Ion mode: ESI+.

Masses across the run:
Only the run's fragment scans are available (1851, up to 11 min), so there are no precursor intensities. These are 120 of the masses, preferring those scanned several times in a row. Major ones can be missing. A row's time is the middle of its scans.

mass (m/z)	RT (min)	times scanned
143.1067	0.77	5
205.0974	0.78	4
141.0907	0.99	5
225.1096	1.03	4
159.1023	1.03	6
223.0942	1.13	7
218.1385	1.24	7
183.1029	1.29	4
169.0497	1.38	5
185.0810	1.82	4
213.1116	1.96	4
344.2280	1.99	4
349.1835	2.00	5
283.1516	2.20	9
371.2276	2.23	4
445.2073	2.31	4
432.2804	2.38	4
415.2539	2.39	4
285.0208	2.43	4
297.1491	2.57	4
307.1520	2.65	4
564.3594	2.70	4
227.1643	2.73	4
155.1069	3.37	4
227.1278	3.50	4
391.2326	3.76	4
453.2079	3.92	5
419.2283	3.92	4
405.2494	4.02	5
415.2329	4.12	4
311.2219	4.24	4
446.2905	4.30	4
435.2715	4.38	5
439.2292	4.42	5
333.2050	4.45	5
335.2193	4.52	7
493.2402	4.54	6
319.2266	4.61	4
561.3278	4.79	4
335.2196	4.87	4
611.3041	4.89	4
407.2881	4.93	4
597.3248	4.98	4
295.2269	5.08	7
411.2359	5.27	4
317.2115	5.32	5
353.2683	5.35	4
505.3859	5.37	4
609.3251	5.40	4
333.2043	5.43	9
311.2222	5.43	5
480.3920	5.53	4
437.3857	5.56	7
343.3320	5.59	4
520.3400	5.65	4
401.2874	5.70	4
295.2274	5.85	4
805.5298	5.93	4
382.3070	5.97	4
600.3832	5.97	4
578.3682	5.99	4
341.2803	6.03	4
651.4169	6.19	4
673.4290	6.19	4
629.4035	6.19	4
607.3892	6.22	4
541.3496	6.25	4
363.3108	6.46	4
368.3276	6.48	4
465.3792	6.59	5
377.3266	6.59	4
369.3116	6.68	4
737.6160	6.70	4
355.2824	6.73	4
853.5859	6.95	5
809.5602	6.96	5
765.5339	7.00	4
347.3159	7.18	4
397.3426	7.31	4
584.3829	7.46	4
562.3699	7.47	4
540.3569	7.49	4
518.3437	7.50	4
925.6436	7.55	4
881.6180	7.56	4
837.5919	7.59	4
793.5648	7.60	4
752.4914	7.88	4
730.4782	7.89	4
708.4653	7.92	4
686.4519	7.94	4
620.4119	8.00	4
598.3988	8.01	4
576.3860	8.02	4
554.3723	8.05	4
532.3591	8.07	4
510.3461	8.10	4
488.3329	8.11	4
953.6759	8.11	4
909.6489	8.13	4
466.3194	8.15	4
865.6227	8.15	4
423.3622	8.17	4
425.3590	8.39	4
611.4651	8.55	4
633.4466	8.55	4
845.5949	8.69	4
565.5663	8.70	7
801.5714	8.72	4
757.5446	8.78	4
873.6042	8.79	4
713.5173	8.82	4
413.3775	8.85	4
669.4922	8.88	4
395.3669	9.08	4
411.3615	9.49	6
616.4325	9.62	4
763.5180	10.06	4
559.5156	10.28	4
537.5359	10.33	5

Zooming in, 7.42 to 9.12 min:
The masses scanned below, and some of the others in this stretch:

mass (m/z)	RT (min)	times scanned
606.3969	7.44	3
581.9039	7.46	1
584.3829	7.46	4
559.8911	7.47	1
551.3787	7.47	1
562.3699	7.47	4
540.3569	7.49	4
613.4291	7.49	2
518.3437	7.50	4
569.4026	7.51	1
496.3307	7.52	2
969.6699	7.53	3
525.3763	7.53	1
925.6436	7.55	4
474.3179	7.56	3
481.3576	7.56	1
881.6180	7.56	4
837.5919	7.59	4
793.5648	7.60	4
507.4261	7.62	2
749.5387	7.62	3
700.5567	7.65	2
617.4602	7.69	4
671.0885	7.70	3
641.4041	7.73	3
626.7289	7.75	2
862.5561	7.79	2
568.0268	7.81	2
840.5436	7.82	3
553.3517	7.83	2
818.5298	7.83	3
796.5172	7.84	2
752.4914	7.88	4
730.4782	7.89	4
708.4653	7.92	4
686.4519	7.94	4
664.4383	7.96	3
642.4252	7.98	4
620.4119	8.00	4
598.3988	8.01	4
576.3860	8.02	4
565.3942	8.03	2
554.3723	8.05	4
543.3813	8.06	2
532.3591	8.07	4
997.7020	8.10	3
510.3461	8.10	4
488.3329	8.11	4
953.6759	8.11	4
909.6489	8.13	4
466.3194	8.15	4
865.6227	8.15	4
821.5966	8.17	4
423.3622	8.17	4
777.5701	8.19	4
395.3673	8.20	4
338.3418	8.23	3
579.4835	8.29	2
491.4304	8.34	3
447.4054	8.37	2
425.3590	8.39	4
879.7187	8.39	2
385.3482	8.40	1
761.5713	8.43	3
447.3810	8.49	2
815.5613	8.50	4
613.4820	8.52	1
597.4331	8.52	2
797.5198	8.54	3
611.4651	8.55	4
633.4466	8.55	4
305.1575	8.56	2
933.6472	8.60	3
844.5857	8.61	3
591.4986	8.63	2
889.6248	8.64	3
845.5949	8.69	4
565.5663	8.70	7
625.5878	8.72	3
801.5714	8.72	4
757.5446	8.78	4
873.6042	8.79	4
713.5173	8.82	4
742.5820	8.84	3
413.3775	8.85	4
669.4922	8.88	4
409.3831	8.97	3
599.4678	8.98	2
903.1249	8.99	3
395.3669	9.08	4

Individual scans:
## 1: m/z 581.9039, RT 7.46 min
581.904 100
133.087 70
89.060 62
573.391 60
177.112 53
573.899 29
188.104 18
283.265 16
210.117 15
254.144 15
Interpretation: Low-mass fragments fit 89.060 C4H9O2+.

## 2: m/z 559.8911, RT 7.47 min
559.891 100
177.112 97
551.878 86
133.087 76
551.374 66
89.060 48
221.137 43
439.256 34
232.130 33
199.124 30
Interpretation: Low-mass fragments fit 89.060 C4H9O2+.

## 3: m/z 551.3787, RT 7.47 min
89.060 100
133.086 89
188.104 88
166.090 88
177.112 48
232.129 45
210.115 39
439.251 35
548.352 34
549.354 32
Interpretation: Low-mass fragments fit 133.086 C6H13O3+, 89.060 C4H9O2+.

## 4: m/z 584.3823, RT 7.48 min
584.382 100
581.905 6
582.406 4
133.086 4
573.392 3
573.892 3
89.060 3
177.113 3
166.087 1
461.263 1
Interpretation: Low-mass fragments fit 133.086 C6H13O3+, 89.060 C4H9O2+.

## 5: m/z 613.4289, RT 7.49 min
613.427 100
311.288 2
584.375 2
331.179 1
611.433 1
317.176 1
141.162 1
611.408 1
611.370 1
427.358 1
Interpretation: Ion formula probably C32H62NaO9+. This scan alone may not settle the call.

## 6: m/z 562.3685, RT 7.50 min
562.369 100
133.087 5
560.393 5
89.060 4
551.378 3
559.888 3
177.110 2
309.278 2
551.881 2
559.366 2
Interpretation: Low-mass fragments fit 89.060 C4H9O2+.

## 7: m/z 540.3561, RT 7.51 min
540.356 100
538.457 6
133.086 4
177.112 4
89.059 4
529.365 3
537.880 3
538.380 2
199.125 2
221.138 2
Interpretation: Low-mass fragments fit 133.086 C6H13O3+, 89.059 C4H9O2+.

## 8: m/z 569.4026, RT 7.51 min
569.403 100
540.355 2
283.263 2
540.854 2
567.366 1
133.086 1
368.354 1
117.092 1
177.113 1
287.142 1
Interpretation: Ion formula probably C30H58NaO8+. This scan alone may not settle the call.

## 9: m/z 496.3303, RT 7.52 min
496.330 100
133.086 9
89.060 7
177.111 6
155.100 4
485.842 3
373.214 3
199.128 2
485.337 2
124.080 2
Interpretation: Low-mass fragments fit 133.086 C6H13O3+, 89.060 C4H9O2+.

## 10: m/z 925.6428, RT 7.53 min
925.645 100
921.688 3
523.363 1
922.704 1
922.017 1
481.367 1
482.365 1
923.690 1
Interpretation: Ion formula probably C46H94NaO16+. Another ion of the same compound would help confirm this.

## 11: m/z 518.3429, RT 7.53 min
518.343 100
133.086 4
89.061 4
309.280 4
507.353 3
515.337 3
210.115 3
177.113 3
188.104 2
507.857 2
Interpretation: Low-mass fragments fit 133.086 C6H13O3+.

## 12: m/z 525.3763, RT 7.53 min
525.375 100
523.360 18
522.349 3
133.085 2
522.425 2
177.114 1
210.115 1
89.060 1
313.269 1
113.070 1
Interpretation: Composition C28H54NaO7+; not identified further. This scan alone may not settle the call.

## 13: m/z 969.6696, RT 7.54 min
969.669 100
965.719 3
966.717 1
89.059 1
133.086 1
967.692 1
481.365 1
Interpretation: Low-mass fragments fit 133.086 C6H13O3+, 89.059 C4H9O2+.

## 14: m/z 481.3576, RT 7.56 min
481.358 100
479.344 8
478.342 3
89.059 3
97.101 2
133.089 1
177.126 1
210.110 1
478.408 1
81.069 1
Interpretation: Low-mass fragments fit 97.101 C7H13+, 89.059 C4H9O2+.

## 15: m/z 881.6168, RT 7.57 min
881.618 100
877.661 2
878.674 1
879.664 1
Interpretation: Ion formula probably C44H90NaO15+. Another ion of the same compound would help confirm this.

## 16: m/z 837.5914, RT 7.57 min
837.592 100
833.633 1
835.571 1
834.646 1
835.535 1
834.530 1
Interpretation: Ion formula probably C42H86NaO14+. Another ion of the same compound would help confirm this.

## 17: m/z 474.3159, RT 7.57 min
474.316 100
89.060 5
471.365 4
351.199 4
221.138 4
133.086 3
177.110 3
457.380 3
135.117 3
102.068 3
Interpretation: Low-mass fragments fit 135.117 C10H15+, 133.086 C6H13O3+.

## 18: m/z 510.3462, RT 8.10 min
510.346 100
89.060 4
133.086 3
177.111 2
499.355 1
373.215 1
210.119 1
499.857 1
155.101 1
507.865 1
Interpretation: Ion formula probably C25H54NO5P2+. This scan alone may not settle the call.

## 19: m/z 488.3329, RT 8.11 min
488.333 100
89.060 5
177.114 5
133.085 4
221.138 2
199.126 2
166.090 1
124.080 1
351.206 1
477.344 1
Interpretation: Low-mass fragments fit 89.060 C4H9O2+.

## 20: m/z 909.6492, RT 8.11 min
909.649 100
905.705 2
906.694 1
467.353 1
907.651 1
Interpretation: Ion formula probably C46H94NaO15+. Another ion of the same compound would help confirm this.

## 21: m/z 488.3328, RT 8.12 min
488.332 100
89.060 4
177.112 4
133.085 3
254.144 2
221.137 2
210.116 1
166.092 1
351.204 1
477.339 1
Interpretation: Low-mass fragments fit 133.085 C6H13O3+, 89.060 C4H9O2+.

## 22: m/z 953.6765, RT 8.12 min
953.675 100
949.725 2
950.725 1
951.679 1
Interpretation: Ion formula probably C48H98NaO16+. Another ion of the same compound would help confirm this.

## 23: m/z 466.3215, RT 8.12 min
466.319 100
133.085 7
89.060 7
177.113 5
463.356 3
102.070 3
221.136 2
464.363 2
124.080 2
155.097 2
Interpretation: Low-mass fragments fit 89.060 C4H9O2+.

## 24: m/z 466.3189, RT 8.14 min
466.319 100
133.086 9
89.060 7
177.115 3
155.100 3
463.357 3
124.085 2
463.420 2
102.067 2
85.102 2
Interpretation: Low-mass fragments fit 133.086 C6H13O3+, 89.060 C4H9O2+.

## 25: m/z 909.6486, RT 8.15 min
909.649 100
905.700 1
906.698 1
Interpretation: Ion formula probably C46H94NaO15+. Another ion of the same compound would help confirm this.

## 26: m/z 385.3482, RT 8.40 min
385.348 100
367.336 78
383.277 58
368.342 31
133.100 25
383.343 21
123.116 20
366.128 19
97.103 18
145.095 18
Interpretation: Precursor loses H2O to 367.336.

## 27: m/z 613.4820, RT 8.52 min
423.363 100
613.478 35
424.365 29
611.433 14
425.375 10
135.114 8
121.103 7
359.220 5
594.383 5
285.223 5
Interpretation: Ion formula probably C38H62N4NaO+. This scan alone may not settle the call. Estimated probability 0.88.
Peak assignments: 359.220 C21H28N4Na+; 423.363 C30H47O+; 425.375 C28H50NaO+; 613.478 C38H62N4NaO+ (precursor)

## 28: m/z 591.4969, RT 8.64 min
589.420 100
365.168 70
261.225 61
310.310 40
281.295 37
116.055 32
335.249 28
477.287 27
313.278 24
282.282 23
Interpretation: Not annotated.

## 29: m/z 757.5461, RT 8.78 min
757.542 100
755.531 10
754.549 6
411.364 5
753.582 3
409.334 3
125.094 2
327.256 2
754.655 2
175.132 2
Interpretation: Ion formula probably C40H78NaO11+. Another ion of the same compound would help confirm this.

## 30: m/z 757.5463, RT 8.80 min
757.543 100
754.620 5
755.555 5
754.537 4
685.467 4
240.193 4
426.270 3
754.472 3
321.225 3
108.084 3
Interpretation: Ion formula probably C40H78NaO11+. Another ion of the same compound would help confirm this.

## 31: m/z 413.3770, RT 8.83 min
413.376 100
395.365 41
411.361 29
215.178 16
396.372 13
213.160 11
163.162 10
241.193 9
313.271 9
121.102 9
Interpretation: Ion formula probably C29H49O+.

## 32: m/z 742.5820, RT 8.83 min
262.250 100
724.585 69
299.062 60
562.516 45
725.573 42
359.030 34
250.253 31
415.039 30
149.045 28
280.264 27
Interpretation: Ion C42H80NO9+, likely [M+H]+ of C42H79NO9; structure open.

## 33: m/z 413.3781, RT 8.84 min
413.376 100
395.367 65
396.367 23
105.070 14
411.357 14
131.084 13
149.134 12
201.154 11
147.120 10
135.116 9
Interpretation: Composition C29H49O+; not identified further.

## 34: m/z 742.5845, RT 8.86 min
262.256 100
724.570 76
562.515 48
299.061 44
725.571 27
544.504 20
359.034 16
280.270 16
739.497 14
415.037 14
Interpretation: Composition C42H80NO9+; not identified further. This scan alone may not settle the call.

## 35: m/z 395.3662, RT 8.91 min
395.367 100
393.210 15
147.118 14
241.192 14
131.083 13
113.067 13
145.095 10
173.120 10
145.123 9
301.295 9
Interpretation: Ion formula probably C29H47+. This scan alone may not settle the call.

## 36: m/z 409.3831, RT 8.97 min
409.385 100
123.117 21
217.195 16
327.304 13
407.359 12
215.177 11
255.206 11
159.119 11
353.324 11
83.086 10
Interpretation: Low-mass fragments fit 123.117 C9H15+, 83.086 C6H11+. Formula candidates: C30H49+, score 0.25.

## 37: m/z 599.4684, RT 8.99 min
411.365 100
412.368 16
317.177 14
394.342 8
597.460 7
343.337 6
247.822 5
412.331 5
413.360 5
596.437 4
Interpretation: Composition C38H63O5+; not identified further. This scan alone may not settle the call.

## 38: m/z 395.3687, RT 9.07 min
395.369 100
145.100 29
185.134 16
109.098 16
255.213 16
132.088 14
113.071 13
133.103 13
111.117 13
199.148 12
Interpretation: Low-mass fragments fit 145.100 C11H13+, 113.071 C5H9N2O+, 111.117 C8H15+.

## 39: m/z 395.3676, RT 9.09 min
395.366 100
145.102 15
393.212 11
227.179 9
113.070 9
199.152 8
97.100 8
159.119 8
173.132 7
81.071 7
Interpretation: Composition C29H47+; not identified further. This scan alone may not settle the call.

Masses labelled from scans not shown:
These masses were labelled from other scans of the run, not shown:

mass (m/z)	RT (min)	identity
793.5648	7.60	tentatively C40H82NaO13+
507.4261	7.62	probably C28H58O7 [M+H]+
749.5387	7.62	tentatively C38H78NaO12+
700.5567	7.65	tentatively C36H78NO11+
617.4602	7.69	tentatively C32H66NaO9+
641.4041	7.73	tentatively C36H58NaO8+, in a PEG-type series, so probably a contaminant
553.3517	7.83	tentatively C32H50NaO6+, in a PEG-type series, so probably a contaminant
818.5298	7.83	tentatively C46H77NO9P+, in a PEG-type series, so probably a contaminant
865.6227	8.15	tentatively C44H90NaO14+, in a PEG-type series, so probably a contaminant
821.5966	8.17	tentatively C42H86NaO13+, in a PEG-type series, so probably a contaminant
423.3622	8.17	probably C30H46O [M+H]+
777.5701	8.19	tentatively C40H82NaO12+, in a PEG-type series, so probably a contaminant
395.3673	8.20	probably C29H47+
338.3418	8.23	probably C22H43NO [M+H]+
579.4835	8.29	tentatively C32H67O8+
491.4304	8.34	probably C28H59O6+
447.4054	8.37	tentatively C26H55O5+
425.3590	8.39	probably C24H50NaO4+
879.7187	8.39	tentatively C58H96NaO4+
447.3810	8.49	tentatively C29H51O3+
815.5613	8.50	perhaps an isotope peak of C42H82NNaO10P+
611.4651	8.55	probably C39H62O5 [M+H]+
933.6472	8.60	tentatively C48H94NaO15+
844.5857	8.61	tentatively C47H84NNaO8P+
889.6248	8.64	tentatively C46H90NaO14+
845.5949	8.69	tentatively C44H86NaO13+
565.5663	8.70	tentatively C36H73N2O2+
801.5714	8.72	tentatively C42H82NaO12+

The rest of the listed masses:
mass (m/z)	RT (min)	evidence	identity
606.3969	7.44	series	likely a PEG-type polymer or detergent, in a series 44.026 Da apart in neutral mass
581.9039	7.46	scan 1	unknown
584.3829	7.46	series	likely a PEG-type polymer or detergent, in a series 44.026 Da apart in neutral mass
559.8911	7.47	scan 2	unknown
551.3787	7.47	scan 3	unknown
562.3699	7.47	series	likely a PEG-type polymer or detergent, in a series 44.026 Da apart in neutral mass
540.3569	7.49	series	likely a PEG-type polymer or detergent, in a series 44.026 Da apart in neutral mass
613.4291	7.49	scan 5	tentatively C32H62NaO9+
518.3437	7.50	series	likely a PEG-type polymer or detergent, in a series 44.026 Da apart in neutral mass
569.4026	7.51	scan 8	tentatively C30H58NaO8+
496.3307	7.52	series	likely a PEG-type polymer or detergent, in a series 44.026 Da apart in neutral mass
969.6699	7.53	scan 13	unknown
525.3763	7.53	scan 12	probably C28H54NaO7+
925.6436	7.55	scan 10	tentatively C46H94NaO16+
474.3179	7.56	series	likely a PEG-type polymer or detergent, in a series 44.026 Da apart in neutral mass
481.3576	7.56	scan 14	unknown
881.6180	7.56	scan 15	tentatively C44H90NaO15+
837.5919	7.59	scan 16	tentatively C42H86NaO14+
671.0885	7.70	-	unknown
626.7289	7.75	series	likely a PEG-type polymer or detergent, in a series 44.026 Da apart in neutral mass
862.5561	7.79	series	likely a PEG-type polymer or detergent, in a series 44.026 Da apart in neutral mass
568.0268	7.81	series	likely a PEG-type polymer or detergent, in a series 44.026 Da apart in neutral mass
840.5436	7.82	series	likely a PEG-type polymer or detergent, in a series 44.026 Da apart in neutral mass
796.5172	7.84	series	likely a PEG-type polymer or detergent, in a series 44.026 Da apart in neutral mass
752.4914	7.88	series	likely a PEG-type polymer or detergent, in a series 44.026 Da apart in neutral mass
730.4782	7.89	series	likely a PEG-type polymer or detergent, in a series 44.026 Da apart in neutral mass
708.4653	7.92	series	likely a PEG-type polymer or detergent, in a series 44.026 Da apart in neutral mass
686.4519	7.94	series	likely a PEG-type polymer or detergent, in a series 44.026 Da apart in neutral mass
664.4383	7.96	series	likely a PEG-type polymer or detergent, in a series 44.026 Da apart in neutral mass
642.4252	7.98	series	likely a PEG-type polymer or detergent, in a series 44.026 Da apart in neutral mass
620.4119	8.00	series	likely a PEG-type polymer or detergent, in a series 44.026 Da apart in neutral mass
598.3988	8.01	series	likely a PEG-type polymer or detergent, in a series 44.026 Da apart in neutral mass
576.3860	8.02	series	likely a PEG-type polymer or detergent, in a series 44.026 Da apart in neutral mass
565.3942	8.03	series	likely a PEG-type polymer or detergent, in a series 44.026 Da apart in neutral mass
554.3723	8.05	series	likely a PEG-type polymer or detergent, in a series 44.026 Da apart in neutral mass
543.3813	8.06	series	likely a PEG-type polymer or detergent, in a series 44.026 Da apart in neutral mass
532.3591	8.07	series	likely a PEG-type polymer or detergent, in a series 44.026 Da apart in neutral mass
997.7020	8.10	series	likely a PEG-type polymer or detergent, in a series 44.026 Da apart in neutral mass
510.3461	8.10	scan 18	tentatively C25H54NO5P2+, in a PEG-type series, so probably a contaminant
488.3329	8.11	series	likely a PEG-type polymer or detergent, in a series 44.026 Da apart in neutral mass
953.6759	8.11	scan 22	tentatively C48H98NaO16+, in a PEG-type series, so probably a contaminant
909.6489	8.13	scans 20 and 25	tentatively C46H94NaO15+, in a PEG-type series, so probably a contaminant
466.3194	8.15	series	likely a PEG-type polymer or detergent, in a series 44.026 Da apart in neutral mass
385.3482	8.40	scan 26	unknown
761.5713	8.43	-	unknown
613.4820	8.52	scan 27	tentatively C38H62N4NaO+
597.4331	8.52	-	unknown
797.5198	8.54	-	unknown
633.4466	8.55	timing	probably [M+Na]+ of the molecule that gives 611.4651 (C39H62O5)
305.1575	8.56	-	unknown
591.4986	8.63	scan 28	unknown
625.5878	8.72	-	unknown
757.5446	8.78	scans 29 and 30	tentatively C40H78NaO11+
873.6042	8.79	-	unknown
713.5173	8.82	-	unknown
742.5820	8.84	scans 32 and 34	probably C42H79NO9 [M+H]+
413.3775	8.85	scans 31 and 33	tentatively C29H49O+
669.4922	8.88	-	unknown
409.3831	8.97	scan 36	unknown
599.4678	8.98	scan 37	probably C38H63O5+
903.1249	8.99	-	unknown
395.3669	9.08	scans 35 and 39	tentatively C29H47+

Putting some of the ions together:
- At 8.55 min, 2 masses probably come from one molecule, C39H62O5: 611.4651 [M+H]+ and 633.4466 [M+Na]+.